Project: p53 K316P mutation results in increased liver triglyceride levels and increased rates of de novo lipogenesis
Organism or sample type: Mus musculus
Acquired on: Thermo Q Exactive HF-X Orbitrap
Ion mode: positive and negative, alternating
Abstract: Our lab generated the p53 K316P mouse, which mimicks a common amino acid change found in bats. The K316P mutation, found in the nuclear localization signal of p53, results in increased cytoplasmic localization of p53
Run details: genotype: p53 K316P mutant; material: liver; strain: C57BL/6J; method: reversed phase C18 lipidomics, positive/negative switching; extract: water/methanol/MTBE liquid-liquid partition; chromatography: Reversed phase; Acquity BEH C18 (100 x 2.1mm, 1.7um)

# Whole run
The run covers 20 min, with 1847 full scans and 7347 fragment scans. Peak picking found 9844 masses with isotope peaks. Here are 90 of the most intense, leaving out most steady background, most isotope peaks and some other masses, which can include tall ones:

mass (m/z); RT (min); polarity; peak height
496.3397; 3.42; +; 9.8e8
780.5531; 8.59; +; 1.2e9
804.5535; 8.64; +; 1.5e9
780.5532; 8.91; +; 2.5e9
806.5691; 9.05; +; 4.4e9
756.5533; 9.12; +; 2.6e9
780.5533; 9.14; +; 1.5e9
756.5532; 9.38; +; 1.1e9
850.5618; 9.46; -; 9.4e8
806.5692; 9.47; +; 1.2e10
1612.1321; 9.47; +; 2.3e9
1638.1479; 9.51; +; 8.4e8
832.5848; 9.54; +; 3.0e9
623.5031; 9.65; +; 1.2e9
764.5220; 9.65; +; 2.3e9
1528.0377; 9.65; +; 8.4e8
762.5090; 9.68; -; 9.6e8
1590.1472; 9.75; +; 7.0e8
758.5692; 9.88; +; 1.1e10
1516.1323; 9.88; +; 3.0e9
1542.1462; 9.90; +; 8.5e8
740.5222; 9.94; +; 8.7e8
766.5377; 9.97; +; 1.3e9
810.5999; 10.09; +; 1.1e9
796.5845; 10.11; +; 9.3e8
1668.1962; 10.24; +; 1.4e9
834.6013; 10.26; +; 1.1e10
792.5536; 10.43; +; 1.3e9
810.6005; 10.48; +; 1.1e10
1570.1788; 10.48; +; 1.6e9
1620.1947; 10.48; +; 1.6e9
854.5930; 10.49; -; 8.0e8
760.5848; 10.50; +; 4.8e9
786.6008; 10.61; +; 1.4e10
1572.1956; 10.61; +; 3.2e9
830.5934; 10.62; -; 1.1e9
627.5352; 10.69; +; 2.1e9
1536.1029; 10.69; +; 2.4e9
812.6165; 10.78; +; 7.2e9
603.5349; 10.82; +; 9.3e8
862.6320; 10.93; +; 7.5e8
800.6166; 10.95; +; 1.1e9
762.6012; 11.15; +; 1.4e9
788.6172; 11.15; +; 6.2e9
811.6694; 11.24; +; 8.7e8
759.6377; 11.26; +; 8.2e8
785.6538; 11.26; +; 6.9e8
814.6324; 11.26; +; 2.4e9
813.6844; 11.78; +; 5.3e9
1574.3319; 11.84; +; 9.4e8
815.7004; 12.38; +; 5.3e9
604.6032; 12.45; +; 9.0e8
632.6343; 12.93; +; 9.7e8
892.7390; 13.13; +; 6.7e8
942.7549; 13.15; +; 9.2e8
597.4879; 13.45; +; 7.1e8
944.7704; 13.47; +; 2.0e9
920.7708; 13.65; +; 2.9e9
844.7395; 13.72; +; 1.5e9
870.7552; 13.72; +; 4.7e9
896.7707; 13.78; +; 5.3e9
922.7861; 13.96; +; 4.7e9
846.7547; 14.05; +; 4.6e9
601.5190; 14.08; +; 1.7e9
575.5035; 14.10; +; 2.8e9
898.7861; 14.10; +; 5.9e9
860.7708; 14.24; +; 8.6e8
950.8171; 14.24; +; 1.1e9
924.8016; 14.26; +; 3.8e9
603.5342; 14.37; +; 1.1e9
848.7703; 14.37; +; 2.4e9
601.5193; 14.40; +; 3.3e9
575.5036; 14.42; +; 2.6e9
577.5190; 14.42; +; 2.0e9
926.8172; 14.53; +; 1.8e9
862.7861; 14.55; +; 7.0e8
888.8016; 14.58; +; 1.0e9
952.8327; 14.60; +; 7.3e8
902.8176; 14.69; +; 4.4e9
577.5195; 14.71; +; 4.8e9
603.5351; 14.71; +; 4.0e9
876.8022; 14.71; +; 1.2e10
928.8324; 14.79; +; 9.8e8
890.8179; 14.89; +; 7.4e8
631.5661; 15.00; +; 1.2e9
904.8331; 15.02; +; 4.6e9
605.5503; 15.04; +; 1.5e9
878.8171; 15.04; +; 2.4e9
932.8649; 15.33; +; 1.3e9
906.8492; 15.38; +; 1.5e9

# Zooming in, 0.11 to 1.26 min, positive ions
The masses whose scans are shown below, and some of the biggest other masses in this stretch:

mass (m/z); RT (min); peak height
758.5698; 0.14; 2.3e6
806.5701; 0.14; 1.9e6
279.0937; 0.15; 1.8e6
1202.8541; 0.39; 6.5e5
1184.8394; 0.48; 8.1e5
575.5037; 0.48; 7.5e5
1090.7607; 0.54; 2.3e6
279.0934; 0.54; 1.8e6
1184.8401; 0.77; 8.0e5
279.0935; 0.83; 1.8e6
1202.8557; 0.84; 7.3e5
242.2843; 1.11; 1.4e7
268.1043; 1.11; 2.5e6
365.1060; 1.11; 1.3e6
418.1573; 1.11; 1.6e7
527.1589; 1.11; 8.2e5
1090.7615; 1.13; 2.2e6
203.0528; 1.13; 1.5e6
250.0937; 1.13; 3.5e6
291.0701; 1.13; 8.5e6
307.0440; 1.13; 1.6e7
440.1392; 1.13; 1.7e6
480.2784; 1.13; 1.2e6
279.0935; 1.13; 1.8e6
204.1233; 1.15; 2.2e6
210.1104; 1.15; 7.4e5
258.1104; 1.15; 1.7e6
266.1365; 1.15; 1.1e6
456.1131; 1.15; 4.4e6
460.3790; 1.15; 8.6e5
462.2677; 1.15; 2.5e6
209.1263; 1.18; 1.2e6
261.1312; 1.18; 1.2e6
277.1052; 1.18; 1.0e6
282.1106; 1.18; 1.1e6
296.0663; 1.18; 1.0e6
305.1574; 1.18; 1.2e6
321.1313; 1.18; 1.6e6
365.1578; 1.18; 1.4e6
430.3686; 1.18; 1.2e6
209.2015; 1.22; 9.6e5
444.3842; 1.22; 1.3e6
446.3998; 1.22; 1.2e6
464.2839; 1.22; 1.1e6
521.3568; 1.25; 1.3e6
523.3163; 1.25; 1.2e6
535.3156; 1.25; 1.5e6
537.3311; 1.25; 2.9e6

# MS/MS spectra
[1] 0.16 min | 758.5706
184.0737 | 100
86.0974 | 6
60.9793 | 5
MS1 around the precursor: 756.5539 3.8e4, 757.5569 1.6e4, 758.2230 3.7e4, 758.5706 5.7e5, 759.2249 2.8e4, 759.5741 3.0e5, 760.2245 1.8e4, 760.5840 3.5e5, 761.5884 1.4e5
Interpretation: PC 34:2, C42H80NO8P, [M+H]+; phosphatidylcholine by its class-specific fragments.
Peaks: 184.0737: C5H15NO4P+; 86.0974: C5H12N+

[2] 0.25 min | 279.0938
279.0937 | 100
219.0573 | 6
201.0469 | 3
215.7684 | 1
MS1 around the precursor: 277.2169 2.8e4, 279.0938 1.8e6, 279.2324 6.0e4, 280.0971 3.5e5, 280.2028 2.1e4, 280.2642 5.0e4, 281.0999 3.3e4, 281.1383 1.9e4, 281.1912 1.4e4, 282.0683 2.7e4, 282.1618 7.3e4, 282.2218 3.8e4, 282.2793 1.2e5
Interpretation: Tentatively Triphenylphosphine oxide, O=P(c1ccccc1)(c1ccccc1)c1ccccc1 (C18H15OP, [M+H]+).

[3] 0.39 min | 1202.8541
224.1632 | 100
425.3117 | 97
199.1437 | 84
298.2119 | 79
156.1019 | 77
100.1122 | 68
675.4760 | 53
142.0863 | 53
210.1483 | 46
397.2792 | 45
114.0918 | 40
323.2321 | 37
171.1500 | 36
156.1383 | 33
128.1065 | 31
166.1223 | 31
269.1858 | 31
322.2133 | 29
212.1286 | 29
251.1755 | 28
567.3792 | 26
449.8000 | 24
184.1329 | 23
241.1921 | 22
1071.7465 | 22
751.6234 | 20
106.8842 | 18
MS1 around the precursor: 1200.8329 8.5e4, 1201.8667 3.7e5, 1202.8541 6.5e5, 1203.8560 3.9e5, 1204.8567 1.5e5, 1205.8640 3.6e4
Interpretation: Likely formula C62H111N11O12 ([M+H]+, ion C62H112N11O12+). (p = 0.93). Class: Peptidomimetics. A better scan would help confirm this.
Peaks: 1071.7465: C57H99N8O11+; 323.2321: C14H27N8O+; 322.2133: C17H28N3O3+; 269.1858: C12H23N5O2+•; 251.1755: C14H23N2O2+; 241.1921: C13H25N2O2+; 224.1632: C9H18N7+; 212.1286: C11H18NO3+; 210.1483: C10H18N4O+•; 171.1500: C9H19N2O+; 166.1223: C8H14N4+•; 156.1383: C9H18NO+; 156.1019: C8H14NO2+; 142.0863: C7H12NO2+; 114.0918: C6H12NO+; 100.1122: C6H14N+

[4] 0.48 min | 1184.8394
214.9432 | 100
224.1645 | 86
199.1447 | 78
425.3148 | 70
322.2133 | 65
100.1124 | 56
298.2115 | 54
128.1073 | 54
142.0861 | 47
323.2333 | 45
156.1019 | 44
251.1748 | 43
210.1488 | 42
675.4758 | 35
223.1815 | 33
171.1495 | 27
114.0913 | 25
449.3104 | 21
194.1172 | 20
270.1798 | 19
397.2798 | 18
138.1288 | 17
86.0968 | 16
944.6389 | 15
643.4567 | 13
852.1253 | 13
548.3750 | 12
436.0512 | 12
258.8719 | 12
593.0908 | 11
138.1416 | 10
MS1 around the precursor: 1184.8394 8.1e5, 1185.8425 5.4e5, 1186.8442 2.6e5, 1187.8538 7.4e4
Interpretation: Ion formula C62H110N11O11+; adduct and structure open. (p = 0.92).
Peaks: 944.6389: C51H86N5O11+; 323.2333: C18H31N2O3+; 322.2133: C17H28N3O3+; 298.2115: C11H24N9O+; 270.1798: C9H20N9O+; 251.1748: C12H21N5O+•; 224.1645: C13H22NO2+; 223.1815: C13H23N2O+; 210.1488: C12H20NO2+; 199.1447: C10H19N2O2+; 194.1172: C9H14N4O+•; 171.1495: C9H19N2O+; 156.1019: C8H14NO2+; 142.0861: C7H12NO2+; 138.1288: C9H16N+; 128.1073: C7H14NO+; 114.0913: C6H12NO+; 100.1124: C6H14N+; 86.0968: C5H12N+

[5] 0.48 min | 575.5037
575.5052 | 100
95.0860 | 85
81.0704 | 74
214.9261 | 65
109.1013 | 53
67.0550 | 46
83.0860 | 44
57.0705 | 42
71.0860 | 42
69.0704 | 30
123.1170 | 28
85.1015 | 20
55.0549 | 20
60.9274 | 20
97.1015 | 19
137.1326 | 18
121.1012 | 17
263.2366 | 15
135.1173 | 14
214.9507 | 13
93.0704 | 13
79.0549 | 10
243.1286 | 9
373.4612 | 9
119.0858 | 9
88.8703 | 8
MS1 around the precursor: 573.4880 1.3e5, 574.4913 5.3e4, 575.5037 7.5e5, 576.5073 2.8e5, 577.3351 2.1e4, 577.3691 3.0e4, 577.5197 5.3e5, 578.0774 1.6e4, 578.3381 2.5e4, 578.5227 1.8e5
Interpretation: Likely formula C37H68O5 ([M+H-H2O]+, ion C37H67O4+). (p = 0.91). Class: Glycerolipids.
Peaks: 575.5052: C37H67O4+ precursor; 137.1326: C10H17+; 135.1173: C10H15+; 123.1170: C9H15+; 121.1012: C9H13+; 119.0858: C9H11+; 109.1013: C8H13+; 97.1015: C7H13+; 95.0860: C7H11+; 93.0704: C7H9+; 85.1015: C6H13+; 83.0860: C6H11+; 81.0704: C6H9+; 79.0549: C6H7+; 71.0860: C5H11+; 69.0704: C5H9+; 67.0550: C5H7+; 57.0705: C4H9+; 55.0549: C4H7+

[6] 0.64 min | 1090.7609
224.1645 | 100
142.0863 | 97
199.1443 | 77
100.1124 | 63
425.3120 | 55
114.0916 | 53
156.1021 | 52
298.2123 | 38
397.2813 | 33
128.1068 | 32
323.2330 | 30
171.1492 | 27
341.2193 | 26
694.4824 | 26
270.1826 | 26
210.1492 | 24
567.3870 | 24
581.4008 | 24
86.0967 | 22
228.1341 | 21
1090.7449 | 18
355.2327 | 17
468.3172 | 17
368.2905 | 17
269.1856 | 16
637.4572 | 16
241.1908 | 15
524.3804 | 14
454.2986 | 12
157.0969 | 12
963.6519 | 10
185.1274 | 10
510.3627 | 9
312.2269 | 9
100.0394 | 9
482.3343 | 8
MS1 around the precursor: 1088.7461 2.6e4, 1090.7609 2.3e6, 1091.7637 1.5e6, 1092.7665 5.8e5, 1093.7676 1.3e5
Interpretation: Likely formula C55H99N11O11 ([M+H]+, ion C55H100N11O11+). (p = 0.78).
Ranked candidates for C55H99N11O11 [M+H]+: CCC1NC(=O)CN(C)C(=O)C(C(C)C)N(C)C(=O)C(CC(C)C)N(C)C(=O)C(CC(C)C)N(C)C(=O)C(C)NC(=O)C(C)NC(=O)C(CC(C)C)N(C)C(=O)C(C(C)C)NC(=O)C(CC(C)C)N(C)C(=O)CN(C)C1=O: 17%; other: 83%
Peaks: 963.6519: C49H87N8O11+; 312.2269: C12H26N9O+; 298.2123: C13H26N6O2+•; 270.1826: C13H24N3O3+; 269.1856: C12H23N5O2+•; 224.1645: C13H22NO2+; 210.1492: C12H20NO2+; 199.1443: C10H19N2O2+; 171.1492: C9H19N2O+; 157.0969: C7H13N2O2+; 156.1021: C8H14NO2+; 142.0863: C7H12NO2+; 128.1068: C7H14NO+; 114.0916: C6H12NO+; 100.1124: C6H14N+; 100.0394: C4H6NO2+; 86.0967: C5H12N+

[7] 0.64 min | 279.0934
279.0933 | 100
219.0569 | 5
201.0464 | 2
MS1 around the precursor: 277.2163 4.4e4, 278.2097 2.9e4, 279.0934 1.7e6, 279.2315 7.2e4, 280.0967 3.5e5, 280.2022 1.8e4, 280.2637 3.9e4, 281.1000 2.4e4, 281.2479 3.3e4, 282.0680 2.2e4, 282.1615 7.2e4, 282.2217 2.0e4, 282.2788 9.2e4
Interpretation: Ion formula C18H16OP+; adduct and structure open.

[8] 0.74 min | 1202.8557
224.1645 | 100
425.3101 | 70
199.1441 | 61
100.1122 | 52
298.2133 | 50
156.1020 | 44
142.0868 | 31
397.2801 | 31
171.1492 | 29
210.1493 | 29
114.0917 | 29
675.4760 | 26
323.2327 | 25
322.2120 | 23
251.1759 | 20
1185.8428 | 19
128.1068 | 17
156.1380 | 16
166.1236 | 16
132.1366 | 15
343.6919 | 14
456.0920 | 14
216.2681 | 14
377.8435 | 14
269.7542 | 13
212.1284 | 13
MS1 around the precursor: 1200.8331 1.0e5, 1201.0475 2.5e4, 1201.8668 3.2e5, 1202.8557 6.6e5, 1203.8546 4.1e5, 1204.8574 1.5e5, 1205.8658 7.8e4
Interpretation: Likely formula C62H111N11O12 ([M+H]+, ion C62H112N11O12+). (p = 0.93). Class: Peptidomimetics. A better scan would help confirm this.
Peaks: 322.2120: C13H24N9O+; 298.2133: C15H28N3O3+; 251.1759: C14H23N2O2+; 224.1645: C13H22NO2+; 212.1284: C11H18NO3+; 210.1493: C12H20NO2+; 199.1441: C10H19N2O2+; 171.1492: C9H19N2O+; 166.1236: C10H16NO+; 156.1380: C9H18NO+; 156.1020: C8H14NO2+; 142.0868: C7H12NO2+; 128.1068: C7H14NO+; 114.0917: C6H12NO+; 100.1122: C6H14N+

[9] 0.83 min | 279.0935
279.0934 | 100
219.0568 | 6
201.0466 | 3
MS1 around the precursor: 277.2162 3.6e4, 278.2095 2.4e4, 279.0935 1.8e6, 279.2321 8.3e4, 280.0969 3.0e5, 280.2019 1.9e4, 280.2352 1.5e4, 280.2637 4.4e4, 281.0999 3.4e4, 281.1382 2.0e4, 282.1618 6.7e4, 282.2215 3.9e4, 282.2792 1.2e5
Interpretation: Ion formula C18H16OP+; adduct and structure open.

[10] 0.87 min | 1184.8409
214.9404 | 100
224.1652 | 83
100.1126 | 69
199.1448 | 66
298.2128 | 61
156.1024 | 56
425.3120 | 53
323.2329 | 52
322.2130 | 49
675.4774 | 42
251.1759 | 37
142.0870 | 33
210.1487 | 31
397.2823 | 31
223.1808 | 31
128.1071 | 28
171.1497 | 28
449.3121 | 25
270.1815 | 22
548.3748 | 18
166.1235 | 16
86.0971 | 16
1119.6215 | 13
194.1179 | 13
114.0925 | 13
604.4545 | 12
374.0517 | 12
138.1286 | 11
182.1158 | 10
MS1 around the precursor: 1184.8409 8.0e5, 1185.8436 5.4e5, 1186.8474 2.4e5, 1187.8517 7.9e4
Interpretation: Ion formula C62H110N11O11+; adduct and structure open. (p = 0.92).
Peaks: 374.0517: C17H12NO9+; 322.2130: C17H28N3O3+; 298.2128: C15H28N3O3+; 270.1815: C13H24N3O3+; 251.1759: C14H23N2O2+; 224.1652: C13H22NO2+; 223.1808: C13H23N2O+; 199.1448: C10H19N2O2+; 194.1179: C11H16NO2+; 171.1497: C9H19N2O+; 166.1235: C10H16NO+; 156.1024: C8H14NO2+; 142.0870: C7H12NO2+; 138.1286: C9H16N+; 128.1071: C7H14NO+; 114.0925: C6H12NO+; 100.1126: C6H14N+; 86.0971: C5H12N+

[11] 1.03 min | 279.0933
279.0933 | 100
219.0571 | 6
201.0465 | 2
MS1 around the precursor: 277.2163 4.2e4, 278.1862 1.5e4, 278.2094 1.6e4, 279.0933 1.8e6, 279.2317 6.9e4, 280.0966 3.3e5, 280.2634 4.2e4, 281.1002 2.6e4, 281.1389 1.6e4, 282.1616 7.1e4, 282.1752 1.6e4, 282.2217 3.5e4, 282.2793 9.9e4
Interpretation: Ion formula C18H16OP+; adduct and structure open.

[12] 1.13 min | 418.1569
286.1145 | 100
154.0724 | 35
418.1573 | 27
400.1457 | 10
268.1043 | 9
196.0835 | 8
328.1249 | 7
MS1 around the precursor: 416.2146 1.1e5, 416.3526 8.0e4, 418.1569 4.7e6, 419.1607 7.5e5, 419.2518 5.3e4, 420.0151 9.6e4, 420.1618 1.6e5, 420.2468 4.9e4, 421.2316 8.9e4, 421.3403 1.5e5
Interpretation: Likely formula C15H23N5O9 ([M+H]+, ion C15H24N5O9+). (p = 0.79).
Peaks: 418.1573: C15H24N5O9+ precursor; 196.0835: C7H10N5O2+

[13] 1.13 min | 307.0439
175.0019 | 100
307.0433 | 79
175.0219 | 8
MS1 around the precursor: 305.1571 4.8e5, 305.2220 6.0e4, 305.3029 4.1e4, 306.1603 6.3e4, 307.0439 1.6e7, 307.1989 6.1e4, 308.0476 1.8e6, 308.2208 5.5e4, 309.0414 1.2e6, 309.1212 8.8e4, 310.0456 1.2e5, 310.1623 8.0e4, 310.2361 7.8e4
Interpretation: Candidate ion formulas, none certain: C15H12FO4S+, score 0.25. Mass differences fit C5H8O4 to 175.0019.

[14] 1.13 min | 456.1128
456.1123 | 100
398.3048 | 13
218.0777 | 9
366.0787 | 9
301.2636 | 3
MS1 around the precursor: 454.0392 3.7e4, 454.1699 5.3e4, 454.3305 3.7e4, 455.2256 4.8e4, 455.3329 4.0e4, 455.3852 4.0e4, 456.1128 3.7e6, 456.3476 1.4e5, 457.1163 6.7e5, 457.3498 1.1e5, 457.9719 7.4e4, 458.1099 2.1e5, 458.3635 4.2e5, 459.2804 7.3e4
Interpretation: Likely formula C15H23N5O9 ([M+K]+, ion C15H23KN5O9+). This ion alone may not settle the call. (p = 0.74).
Peaks: 456.1123: C15H23KN5O9+ precursor; 218.0777: C7H12N3O5+

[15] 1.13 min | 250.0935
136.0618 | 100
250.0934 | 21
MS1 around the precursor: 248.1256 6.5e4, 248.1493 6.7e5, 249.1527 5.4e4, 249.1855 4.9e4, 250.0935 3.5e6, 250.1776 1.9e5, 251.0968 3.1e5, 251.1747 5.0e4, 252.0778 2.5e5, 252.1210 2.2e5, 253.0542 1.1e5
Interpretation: Tentatively Adenosine, Nc1ncnc2c1ncn2C1OC(CO)C(O)C1O (C10H13N5O4, [M+H-H2O]+). This ion alone may not settle the call. (p = 0.56).
Peaks: 250.0934: C10H12N5O3+ precursor; 136.0618: C5H6N5+

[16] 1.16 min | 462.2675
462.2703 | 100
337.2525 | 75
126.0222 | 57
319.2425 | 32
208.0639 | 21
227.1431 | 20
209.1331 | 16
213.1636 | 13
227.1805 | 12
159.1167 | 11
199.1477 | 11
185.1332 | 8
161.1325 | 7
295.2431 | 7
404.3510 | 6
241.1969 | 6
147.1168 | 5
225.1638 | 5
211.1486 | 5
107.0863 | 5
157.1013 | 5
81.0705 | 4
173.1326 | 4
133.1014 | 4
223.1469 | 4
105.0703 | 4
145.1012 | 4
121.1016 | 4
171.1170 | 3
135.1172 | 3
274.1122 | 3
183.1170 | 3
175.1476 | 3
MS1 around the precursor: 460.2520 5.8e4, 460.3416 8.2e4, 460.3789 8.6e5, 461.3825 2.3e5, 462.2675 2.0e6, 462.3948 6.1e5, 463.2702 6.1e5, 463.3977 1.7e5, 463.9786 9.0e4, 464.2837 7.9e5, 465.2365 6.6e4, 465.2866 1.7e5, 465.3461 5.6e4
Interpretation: Best ion formula, uncertain: C26H40NO4S+. (p = 0.64).
Peaks: 462.2703: C26H40NO4S+ precursor; 337.2525: C24H33O+; 319.2425: C24H31+; 295.2431: C22H31+; 274.1122: C12H20NO4S+; 241.1969: C18H25+; 227.1805: C17H23+; 227.1431: C16H19O+; 225.1638: C17H21+; 213.1636: C16H21+; 211.1486: C16H19+; 209.1331: C16H17+; 208.0639: C7H14NO4S+; 185.1332: C14H17+; 183.1170: C14H15+; 173.1326: C13H17+; 171.1170: C13H15+; 161.1325: C12H17+; 159.1167: C12H15+; 157.1013: C12H13+; 147.1168: C11H15+; 145.1012: C11H13+; 135.1172: C10H15+; 133.1014: C10H13+; 126.0222: C2H8NO3S+; 121.1016: C9H13+; 107.0863: C8H11+; 105.0703: C8H9+; 81.0705: C6H9+

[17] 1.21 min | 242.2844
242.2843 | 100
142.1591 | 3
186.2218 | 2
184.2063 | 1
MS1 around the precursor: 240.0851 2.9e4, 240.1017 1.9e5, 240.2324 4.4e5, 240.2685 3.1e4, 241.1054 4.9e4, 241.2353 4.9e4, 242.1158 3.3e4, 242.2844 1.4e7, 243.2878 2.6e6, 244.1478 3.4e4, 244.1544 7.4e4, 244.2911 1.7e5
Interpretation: Likely Tetrabutylammonium, CCCC[N+](CCCC)(CCCC)CCCC or a close isomer (C16H36N, [M]+). (p = 0.88). Class: Organonitrogen compounds.
Ranked candidates for C16H36N [M]+: Tetrabutylammonium, CCCC[N+](CCCC)(CCCC)CCCC: 48%; other: 52%
Peaks: 242.2843: C16H36N+ precursor; 186.2218: C12H28N+ (loss of C4H8); 184.2063: C12H26N+ (loss of C4H10); 142.1591: C9H20N+

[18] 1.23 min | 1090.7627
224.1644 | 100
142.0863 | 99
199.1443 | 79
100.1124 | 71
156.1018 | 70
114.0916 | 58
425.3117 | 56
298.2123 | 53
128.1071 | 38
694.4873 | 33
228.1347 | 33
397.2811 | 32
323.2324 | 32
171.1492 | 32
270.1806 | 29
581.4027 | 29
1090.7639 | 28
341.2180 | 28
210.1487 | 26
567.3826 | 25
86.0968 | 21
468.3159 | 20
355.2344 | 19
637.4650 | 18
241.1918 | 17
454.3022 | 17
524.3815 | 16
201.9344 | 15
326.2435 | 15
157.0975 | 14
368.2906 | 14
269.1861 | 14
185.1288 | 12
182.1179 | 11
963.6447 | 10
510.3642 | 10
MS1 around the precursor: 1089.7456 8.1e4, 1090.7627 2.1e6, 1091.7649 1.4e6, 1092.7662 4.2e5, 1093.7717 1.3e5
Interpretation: Likely formula C55H99N11O11 ([M+H]+, ion C55H100N11O11+). (p = 0.78).
Ranked candidates for C55H99N11O11 [M+H]+: CCC1NC(=O)CN(C)C(=O)C(C(C)C)N(C)C(=O)C(CC(C)C)N(C)C(=O)C(CC(C)C)N(C)C(=O)C(C)NC(=O)C(C)NC(=O)C(CC(C)C)N(C)C(=O)C(C(C)C)NC(=O)C(CC(C)C)N(C)C(=O)CN(C)C1=O: 17%; other: 83%
Peaks: 1090.7639: C55H100N11O11+ precursor; 963.6447: C53H85N7O9+•; 468.3159: C18H42N7O7+; 323.2324: C14H27N8O+; 298.2123: C13H26N6O2+•; 269.1861: C14H25N2O3+; 241.1918: C13H25N2O2+; 228.1347: C10H18N3O3+; 199.1443: C10H19N2O2+; 185.1288: C9H17N2O2+; 182.1179: C10H16NO2+; 171.1492: C9H19N2O+; 157.0975: C7H13N2O2+; 156.1018: C8H14NO2+; 142.0863: C7H12NO2+; 128.1071: C7H14NO+; 114.0916: C6H12NO+; 100.1124: C6H14N+; 86.0968: C5H12N+

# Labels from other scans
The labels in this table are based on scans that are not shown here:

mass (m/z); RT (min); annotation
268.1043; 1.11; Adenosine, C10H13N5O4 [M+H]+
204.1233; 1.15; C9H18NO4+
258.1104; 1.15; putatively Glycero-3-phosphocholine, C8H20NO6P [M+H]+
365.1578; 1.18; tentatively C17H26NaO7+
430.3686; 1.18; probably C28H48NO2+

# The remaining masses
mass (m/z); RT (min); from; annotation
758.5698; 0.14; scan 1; PC 34:2, C42H80NO8P [M+H]+
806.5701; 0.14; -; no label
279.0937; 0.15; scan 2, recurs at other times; tentatively Triphenylphosphine oxide, C18H15OP [M+H]+, usually a lab contaminant (perhaps background, or a peak's tail)
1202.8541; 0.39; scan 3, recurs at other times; probably C62H111N11O12 [M+H]+ (perhaps background, or a peak's tail)
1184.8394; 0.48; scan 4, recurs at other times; C62H110N11O11+ (perhaps background, or a peak's tail)
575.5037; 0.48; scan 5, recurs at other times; probably C37H68O5 [M+H-H2O]+ (perhaps background, or a peak's tail)
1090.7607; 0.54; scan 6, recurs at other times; probably C55H99N11O11 [M+H]+ (perhaps background, or a peak's tail)
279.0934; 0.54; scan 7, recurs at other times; probably C18H16OP+ (perhaps background, or a peak's tail)
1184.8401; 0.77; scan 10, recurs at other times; C62H110N11O11+ (perhaps background, or a peak's tail)
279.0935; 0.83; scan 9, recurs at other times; probably C18H16OP+ (perhaps background, or a peak's tail)
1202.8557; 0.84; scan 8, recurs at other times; probably C62H111N11O12 [M+H]+ (perhaps background, or a peak's tail)
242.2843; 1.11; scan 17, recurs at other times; likely Tetrabutylammonium or an isomer, C16H36N [M]+, usually a lab contaminant (perhaps background, or a peak's tail)
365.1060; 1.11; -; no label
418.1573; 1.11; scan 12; probably C15H23N5O9 [M+H]+
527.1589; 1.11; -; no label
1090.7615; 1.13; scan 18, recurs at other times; probably C55H99N11O11 [M+H]+ (perhaps background, or a peak's tail)
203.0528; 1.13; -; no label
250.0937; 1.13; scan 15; tentatively Adenosine, C10H13N5O4 [M+H-H2O]+
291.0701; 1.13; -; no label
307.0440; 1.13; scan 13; no label
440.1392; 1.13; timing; probably [M+Na]+ of the molecule that gives 418.1573 (C15H23N5O9)
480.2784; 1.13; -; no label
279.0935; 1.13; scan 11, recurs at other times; probably C18H16OP+ (perhaps background, or a peak's tail)
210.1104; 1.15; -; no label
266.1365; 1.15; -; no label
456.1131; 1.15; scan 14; probably C15H23N5O9 [M+K]+
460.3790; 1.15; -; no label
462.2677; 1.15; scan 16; tentatively C26H40NO4S+
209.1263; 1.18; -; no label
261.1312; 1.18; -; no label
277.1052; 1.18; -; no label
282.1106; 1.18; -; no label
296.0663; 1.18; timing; probably [M+K]+ of the molecule that gives 258.1104 (putatively Glycero-3-phosphocholine)
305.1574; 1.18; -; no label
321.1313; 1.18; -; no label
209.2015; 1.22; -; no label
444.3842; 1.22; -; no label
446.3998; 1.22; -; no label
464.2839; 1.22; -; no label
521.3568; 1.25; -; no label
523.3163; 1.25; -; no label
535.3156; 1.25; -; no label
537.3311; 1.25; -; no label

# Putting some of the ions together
- At 1.11 min, 2 masses probably come from one molecule, C15H23N5O9: 418.1573 [M+H]+ and 440.1392 [M+Na]+.
- At 1.15 min, 2 masses probably come from one molecule, putatively Glycero-3-phosphocholine (C8H20NO6P): 258.1104 [M+H]+ and 296.0663 [M+K]+.